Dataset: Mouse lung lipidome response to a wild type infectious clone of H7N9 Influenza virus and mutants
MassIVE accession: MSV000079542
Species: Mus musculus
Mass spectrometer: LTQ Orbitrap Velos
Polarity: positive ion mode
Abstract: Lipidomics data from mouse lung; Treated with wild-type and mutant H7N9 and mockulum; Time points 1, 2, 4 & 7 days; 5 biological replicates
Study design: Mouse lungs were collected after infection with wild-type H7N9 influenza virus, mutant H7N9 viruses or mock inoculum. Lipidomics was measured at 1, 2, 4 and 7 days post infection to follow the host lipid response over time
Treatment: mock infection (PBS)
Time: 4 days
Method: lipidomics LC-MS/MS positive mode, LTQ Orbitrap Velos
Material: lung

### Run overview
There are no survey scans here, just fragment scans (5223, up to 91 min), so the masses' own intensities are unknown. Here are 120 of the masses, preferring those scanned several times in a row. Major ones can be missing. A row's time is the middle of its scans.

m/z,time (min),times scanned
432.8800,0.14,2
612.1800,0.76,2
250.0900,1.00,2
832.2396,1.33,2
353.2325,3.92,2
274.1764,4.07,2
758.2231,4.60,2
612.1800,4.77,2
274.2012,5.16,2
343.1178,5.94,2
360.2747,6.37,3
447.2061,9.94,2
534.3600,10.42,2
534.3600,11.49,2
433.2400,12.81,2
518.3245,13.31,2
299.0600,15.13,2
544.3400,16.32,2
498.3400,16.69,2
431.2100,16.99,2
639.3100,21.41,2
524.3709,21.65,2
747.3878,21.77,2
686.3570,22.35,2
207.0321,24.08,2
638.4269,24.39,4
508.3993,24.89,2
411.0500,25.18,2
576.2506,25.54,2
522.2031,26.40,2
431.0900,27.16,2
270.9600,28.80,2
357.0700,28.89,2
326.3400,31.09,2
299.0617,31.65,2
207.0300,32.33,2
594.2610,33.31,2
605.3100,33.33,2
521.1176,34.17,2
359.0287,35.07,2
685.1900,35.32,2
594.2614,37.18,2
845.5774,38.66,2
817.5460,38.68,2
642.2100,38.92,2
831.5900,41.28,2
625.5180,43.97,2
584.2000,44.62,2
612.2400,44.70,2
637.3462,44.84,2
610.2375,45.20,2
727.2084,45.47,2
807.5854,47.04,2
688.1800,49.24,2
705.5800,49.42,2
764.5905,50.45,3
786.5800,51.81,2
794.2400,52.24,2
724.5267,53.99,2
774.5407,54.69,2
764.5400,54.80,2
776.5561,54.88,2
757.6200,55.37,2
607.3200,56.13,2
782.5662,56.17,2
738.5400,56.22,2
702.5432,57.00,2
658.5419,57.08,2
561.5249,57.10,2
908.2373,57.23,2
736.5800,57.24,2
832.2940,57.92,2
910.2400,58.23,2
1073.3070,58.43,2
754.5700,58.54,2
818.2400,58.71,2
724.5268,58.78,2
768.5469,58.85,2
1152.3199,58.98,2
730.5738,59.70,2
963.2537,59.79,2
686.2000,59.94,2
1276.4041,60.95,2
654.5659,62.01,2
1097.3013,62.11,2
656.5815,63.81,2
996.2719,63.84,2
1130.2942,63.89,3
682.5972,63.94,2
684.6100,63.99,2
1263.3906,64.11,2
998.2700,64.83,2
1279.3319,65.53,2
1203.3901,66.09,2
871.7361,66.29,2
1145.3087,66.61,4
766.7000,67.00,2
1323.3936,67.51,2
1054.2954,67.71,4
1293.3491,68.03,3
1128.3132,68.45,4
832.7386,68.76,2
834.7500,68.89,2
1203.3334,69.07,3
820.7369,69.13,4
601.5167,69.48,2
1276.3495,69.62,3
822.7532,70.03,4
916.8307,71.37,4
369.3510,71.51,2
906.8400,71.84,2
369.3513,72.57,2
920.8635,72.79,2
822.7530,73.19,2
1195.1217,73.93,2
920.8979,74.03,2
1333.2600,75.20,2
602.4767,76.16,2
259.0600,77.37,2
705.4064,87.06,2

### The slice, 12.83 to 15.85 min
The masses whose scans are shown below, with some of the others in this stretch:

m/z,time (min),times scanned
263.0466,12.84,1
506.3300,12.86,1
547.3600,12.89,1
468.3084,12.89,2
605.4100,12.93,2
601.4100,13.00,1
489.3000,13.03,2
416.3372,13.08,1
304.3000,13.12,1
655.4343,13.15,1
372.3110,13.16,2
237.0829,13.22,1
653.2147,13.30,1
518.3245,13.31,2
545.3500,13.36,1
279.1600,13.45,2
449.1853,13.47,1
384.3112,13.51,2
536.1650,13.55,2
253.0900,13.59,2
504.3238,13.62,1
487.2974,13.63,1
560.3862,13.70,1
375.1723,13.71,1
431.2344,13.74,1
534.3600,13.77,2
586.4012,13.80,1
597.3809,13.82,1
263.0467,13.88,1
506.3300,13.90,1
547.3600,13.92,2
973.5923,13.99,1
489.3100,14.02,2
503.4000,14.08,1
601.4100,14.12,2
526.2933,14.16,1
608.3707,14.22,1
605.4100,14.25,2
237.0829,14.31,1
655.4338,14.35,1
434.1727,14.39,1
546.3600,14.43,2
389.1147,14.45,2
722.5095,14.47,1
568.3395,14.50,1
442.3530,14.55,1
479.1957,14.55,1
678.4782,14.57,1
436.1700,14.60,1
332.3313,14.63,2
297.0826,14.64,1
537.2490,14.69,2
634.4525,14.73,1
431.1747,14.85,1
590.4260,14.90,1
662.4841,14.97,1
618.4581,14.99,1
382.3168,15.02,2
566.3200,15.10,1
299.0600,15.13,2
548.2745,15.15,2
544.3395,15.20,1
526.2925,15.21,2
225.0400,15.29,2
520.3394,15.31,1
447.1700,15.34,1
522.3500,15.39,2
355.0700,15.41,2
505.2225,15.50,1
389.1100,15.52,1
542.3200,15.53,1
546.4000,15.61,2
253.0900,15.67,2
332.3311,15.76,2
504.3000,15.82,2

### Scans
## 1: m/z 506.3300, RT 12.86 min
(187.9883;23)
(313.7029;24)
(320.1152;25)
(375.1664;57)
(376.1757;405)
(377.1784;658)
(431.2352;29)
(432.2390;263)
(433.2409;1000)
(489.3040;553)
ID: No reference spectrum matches. Tentative formulas, best first: C29H48NO4S+, score 0.40. Neutral losses: NH3 to 489.3040.

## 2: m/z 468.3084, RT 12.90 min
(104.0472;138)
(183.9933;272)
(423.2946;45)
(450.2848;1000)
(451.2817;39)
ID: Ion formula C22H47NO7P+; adduct and structure open. This scan alone may not settle the call. Much of the strong signal is not assigned to this ion.

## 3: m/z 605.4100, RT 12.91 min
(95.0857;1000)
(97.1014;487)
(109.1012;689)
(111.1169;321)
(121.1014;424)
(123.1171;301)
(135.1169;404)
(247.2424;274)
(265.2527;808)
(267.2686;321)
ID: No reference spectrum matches. Tentative formulas, best first: C41H53N2O2+, score 0.09. Fragments with one fitting formula: 135.1169 C10H15+, 123.1171 C9H15+, 121.1014 C9H13+, 111.1169 C8H15+, 109.1012 C8H13+, 97.1014 C7H13+, 95.0857 C7H11+.

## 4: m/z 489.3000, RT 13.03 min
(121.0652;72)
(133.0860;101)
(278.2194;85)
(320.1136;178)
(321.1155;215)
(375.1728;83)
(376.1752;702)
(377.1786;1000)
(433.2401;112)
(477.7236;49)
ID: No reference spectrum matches. No confident formula. Fragments with one fitting formula: 133.0860 C6H13O3+, 121.0652 C8H9O+.

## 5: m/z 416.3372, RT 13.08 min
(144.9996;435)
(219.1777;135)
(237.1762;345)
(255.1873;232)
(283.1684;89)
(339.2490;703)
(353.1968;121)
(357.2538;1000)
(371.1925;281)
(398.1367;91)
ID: Ion formula probably C23H46NO5+. This scan alone may not settle the call.

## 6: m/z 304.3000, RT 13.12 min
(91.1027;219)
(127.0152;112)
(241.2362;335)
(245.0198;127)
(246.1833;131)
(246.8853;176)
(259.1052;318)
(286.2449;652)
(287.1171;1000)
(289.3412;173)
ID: Ion formula probably C21H38N+. This scan alone may not settle the call. Much of the strong signal is not assigned to this ion.

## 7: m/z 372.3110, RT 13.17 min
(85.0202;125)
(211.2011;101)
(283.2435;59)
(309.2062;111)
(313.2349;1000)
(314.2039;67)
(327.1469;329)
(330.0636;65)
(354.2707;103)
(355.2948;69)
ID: Ion formula probably C21H42NO4+.

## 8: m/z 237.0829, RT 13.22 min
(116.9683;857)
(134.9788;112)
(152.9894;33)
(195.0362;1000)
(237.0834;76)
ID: Likely inorganic or metal-containing ion.

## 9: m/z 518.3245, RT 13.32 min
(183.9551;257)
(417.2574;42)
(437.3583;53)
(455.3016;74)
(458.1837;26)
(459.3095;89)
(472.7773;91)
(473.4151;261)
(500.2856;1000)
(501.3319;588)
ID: Ion formula C26H49NO7P+; adduct and structure open. This scan alone may not settle the call.

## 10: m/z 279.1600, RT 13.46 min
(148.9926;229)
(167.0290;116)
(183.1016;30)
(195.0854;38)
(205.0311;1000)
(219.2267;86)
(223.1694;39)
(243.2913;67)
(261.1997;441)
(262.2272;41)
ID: Ion formula C16H23O4+; adduct and structure open. This scan alone may not settle the call. Much of the strong signal is not assigned to this ion.

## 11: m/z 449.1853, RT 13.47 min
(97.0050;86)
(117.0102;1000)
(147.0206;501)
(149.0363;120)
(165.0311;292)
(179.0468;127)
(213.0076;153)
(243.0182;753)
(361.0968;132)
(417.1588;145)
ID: Ion formula probably C20H35O7P2+.
Peak formulas, by exact mass:
  m/z 97.0050 CH6O3P+
  m/z 147.0206 C5H8O3P+
  m/z 149.0363 C5H10O3P+
  m/z 165.0311 C5H10O4P+
  m/z 179.0468 C6H12O4P+
  m/z 213.0076 C5H11O5P2+
  m/z 243.0182 C6H13O6P2+
  m/z 361.0968 C15H23O6P2+ loss of C5H12O
  m/z 417.1588 C19H31O6P2+ loss of CH4O

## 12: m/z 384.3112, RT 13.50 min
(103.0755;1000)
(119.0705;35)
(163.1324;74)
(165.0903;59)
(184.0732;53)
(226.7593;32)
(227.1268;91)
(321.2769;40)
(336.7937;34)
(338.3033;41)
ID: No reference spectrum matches. Tentative formulas, best first: C22H42NO4+, score 0.91. Top candidate: [M+H]+ of C22H41NO4. If C22H42NO4+: fragment formulas: 165.0903 C10H13O2+, 163.1324 C8H19O3+, 103.0755 C5H11O2+.

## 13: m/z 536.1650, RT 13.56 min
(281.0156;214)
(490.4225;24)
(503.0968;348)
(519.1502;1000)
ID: Likely siloxane background ion. This scan alone may not settle the call.

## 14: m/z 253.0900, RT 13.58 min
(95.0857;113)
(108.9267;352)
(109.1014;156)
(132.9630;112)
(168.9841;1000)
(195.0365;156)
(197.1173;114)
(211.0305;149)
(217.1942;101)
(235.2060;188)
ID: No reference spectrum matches. No confident formula. Fragments with one fitting formula: 109.1014 C8H13+, 95.0857 C7H11+.

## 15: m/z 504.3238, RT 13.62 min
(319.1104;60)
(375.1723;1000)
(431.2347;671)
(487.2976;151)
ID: Ion formula probably C29H47NO4P+.
Peak formulas, by exact mass:
  m/z 319.1104 C17H20O4P+ loss of C12H27N
  m/z 375.1723 C21H28O4P+ loss of C8H19N
  m/z 431.2347 C25H36O4P+ loss of C4H11N
  m/z 487.2976 C29H44O4P+ loss of NH3
Chance of each structure for C29H43O4P [M+NH4]+:
  CC(C)(C)c1cc2c(c(C(C)(C)C)c1)OP(=O)(O)Oc1c(cc(C(C)(C)C)cc1C(C)(C)C)C2: 29%
  none of these: 71%

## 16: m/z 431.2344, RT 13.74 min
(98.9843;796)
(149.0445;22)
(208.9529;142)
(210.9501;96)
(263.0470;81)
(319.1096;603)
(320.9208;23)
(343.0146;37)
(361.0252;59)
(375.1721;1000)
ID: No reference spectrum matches. Tentative formulas, best first: C25H36O4P+, score 0.20. Neutral losses: C4H8 to 375.1721.

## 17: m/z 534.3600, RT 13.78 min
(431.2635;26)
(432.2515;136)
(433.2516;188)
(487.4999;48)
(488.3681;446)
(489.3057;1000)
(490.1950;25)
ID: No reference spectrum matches. Tentative formulas, best first: C31H52NO4S+, score 0.09.

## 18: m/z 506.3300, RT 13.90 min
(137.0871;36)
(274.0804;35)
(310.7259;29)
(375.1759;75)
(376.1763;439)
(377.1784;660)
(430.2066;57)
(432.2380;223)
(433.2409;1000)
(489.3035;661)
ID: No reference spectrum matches. No confident formula. Neutral losses: NH3 to 489.3035.

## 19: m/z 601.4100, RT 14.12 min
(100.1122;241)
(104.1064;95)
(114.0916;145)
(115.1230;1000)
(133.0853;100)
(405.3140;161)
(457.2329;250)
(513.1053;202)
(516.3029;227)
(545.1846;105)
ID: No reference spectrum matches. No confident formula. Fragments with one fitting formula: 115.1230 C6H15N2+, 114.0916 C6H12NO+, 104.1064 C5H14NO+, 100.1122 C6H14N+.

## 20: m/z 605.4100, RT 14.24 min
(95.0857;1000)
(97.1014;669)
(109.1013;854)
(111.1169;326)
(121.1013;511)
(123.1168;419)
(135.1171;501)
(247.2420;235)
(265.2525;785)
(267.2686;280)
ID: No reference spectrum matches. Tentative formulas, best first: C41H53N2O2+, score 0.09. Fragments with one fitting formula: 135.1171 C10H15+, 123.1168 C9H15+, 121.1013 C9H13+, 111.1169 C8H15+, 109.1013 C8H13+, 97.1014 C7H13+, 95.0857 C7H11+.

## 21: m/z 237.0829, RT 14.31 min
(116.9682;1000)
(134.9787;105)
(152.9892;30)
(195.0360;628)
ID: Likely inorganic or metal-containing ion.

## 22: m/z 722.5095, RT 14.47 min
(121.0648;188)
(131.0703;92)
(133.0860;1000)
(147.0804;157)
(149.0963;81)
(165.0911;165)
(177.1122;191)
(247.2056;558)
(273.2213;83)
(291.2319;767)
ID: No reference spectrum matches. Tentative formulas, best first: C41H73NO7P+, score 0.57. Top candidate: [M+H]+ of C41H72NO7P. If C41H73NO7P+: peaks explained: 291.2319 C19H31O2+, 273.2213 C19H29O+, 247.2056 C17H27O+, 165.0911 C10H13O2+, 149.0963 C10H13O+, 147.0804 C10H11O+, 131.0703 C6H11O3+, 121.0648 C8H9O+.

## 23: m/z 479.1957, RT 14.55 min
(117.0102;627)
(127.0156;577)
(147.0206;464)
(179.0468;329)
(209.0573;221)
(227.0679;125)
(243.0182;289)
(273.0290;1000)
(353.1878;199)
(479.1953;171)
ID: Likely formula C21H36O8P2 ([M+H]+, ion C21H37O8P2+).
Peak formulas, by exact mass:
  m/z 127.0156 C2H8O4P+
  m/z 147.0206 C5H8O3P+
  m/z 179.0468 C6H12O4P+
  m/z 209.0573 C7H14O5P+
  m/z 243.0182 C6H13O6P2+
  m/z 273.0290 C7H15O7P2+
  m/z 353.1878 C19H30O4P+ loss of C2H7O4P
  m/z 479.1953 C21H37O8P2+ (precursor)
Chance of each structure for C21H36O8P2 [M+H]+:
  COP(=O)(OC)OCC1(CO)COP(Oc2ccc(C(C)(C)C)cc2C(C)(C)C)OC1 (in silico): 13%
  none of these: 87%

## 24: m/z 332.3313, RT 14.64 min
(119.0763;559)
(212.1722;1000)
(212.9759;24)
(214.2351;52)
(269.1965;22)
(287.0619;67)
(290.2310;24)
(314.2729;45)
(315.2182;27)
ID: Ion formula C23H42N+; adduct and structure open. This scan alone may not settle the call. Much of the strong signal is not assigned to this ion.

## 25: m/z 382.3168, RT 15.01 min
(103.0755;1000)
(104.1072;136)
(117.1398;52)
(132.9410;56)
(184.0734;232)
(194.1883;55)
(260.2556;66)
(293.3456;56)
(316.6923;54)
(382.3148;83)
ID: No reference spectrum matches. No confident formula. Fragments with one fitting formula: 104.1072 C5H14NO+, 103.0755 C5H11O2+.

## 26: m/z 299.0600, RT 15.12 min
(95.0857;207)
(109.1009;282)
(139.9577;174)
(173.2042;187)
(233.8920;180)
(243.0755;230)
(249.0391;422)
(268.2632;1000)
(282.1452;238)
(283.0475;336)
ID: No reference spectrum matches. No confident formula. Fragments with one fitting formula: 109.1009 C8H13+, 95.0857 C7H11+.

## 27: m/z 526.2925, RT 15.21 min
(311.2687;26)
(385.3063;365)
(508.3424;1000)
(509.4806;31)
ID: Ion formula C27H45NO7P+; adduct and structure open. This scan alone may not settle the call. Much of the strong signal is not assigned to this ion.

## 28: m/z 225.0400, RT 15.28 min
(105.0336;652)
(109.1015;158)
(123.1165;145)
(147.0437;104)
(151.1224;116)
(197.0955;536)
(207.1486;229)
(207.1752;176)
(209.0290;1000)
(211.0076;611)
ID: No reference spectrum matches. No confident formula.

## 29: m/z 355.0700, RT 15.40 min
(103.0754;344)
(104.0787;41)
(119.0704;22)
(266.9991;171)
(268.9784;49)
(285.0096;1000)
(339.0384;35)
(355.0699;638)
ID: Likely siloxane background ion.

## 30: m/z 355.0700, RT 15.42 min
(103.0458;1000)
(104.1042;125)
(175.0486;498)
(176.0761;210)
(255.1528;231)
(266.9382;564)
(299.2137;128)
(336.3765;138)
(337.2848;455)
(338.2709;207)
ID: Likely siloxane background ion. This scan alone may not settle the call.

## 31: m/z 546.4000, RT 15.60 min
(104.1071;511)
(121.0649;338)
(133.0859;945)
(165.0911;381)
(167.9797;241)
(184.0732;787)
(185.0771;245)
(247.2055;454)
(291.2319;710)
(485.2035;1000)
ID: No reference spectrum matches. No confident formula. Fragments with one fitting formula: 133.0859 C6H13O3+, 121.0649 C8H9O+, 104.1071 C5H14NO+. Often a marker: 133.0859 (polyethylene glycol unit), 104.1071 (choline); isomers are possible.

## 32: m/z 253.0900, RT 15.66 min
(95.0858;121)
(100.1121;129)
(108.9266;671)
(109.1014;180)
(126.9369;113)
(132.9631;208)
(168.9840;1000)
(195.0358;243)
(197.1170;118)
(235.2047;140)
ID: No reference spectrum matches. No confident formula. Fragments with one fitting formula: 109.1014 C8H13+, 95.0858 C7H11+.

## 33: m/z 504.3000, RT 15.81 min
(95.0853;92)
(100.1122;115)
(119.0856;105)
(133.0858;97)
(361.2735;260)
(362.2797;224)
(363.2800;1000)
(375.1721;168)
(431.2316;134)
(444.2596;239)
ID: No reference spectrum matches. No confident formula. Neutral losses: C2H8NO4P to 363.2800. Fragments with one fitting formula: 119.0856 C9H11+, 100.1122 C6H14N+, 95.0853 C7H11+.

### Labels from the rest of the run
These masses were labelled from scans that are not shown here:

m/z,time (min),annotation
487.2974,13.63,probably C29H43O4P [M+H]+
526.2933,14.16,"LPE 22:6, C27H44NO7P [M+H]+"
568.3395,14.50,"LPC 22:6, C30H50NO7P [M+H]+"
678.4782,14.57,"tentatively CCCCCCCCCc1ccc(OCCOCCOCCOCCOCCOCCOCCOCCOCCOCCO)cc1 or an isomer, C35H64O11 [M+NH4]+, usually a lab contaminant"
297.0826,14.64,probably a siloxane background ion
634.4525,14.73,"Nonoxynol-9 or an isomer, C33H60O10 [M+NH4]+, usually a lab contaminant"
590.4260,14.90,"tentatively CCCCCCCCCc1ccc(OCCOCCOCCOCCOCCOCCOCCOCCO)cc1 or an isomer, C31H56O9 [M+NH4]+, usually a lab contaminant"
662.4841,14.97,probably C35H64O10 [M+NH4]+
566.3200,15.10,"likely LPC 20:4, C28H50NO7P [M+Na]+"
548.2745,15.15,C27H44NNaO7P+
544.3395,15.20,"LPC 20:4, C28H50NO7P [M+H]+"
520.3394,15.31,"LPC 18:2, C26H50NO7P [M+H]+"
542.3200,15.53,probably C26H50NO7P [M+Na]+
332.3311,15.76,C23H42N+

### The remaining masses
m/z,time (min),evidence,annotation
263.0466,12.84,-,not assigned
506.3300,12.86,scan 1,not assigned
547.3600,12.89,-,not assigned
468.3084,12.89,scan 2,probably C22H47NO7P+ (the spectrum may be mixed)
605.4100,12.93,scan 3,not assigned
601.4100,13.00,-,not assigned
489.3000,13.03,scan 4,not assigned
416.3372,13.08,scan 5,tentatively C23H46NO5+
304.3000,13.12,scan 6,tentatively C21H38N+ (the spectrum may be mixed)
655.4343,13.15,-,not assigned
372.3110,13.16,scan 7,tentatively C21H42NO4+
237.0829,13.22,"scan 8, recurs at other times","probably an inorganic or metal-containing ion (perhaps background, or a peak's tail)"
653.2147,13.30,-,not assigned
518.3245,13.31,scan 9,probably C26H49NO7P+
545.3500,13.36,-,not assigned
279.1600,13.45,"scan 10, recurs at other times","probably C16H23O4+ (the spectrum may be mixed) (perhaps background, or a peak's tail)"
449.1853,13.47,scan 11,tentatively C20H35O7P2+
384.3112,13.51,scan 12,not assigned
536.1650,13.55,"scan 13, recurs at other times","probably a siloxane background ion (perhaps background, or a peak's tail)"
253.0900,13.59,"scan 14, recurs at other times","not assigned (perhaps background, or a peak's tail)"
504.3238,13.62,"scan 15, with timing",probably [M+NH4]+ of the molecule that gives 487.2974 (C29H43O4P)
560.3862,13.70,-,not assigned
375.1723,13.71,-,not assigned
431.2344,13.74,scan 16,not assigned
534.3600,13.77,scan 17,not assigned
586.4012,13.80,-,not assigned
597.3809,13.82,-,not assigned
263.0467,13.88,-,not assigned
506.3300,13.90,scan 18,not assigned
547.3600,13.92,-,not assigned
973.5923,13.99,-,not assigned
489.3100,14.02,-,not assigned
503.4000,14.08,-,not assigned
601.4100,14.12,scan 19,not assigned
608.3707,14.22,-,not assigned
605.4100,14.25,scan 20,not assigned
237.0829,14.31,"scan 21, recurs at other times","probably an inorganic or metal-containing ion (perhaps background, or a peak's tail)"
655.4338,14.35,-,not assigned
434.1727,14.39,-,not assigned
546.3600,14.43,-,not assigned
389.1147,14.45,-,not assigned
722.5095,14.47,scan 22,not assigned
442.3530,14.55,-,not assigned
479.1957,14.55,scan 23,probably C21H36O8P2 [M+H]+
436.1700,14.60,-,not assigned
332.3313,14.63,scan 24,probably C23H42N+ (the spectrum may be mixed)
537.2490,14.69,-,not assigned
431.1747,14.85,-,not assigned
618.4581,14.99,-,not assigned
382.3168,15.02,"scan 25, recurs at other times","not assigned (perhaps background, or a peak's tail)"
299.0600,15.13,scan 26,not assigned
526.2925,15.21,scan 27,probably C27H45NO7P+ (the spectrum may be mixed)
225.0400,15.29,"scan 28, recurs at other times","not assigned (perhaps background, or a peak's tail)"
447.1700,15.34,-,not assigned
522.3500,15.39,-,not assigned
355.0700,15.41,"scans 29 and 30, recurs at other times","probably a siloxane background ion (perhaps background, or a peak's tail)"
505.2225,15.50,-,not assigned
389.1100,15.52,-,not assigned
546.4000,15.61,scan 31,not assigned
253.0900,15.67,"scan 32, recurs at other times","not assigned (perhaps background, or a peak's tail)"
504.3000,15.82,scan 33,not assigned

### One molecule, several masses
- At 13.63 min, 2 masses probably come from one molecule, C29H43O4P: 487.2974 [M+H]+ and 504.3238 [M+NH4]+.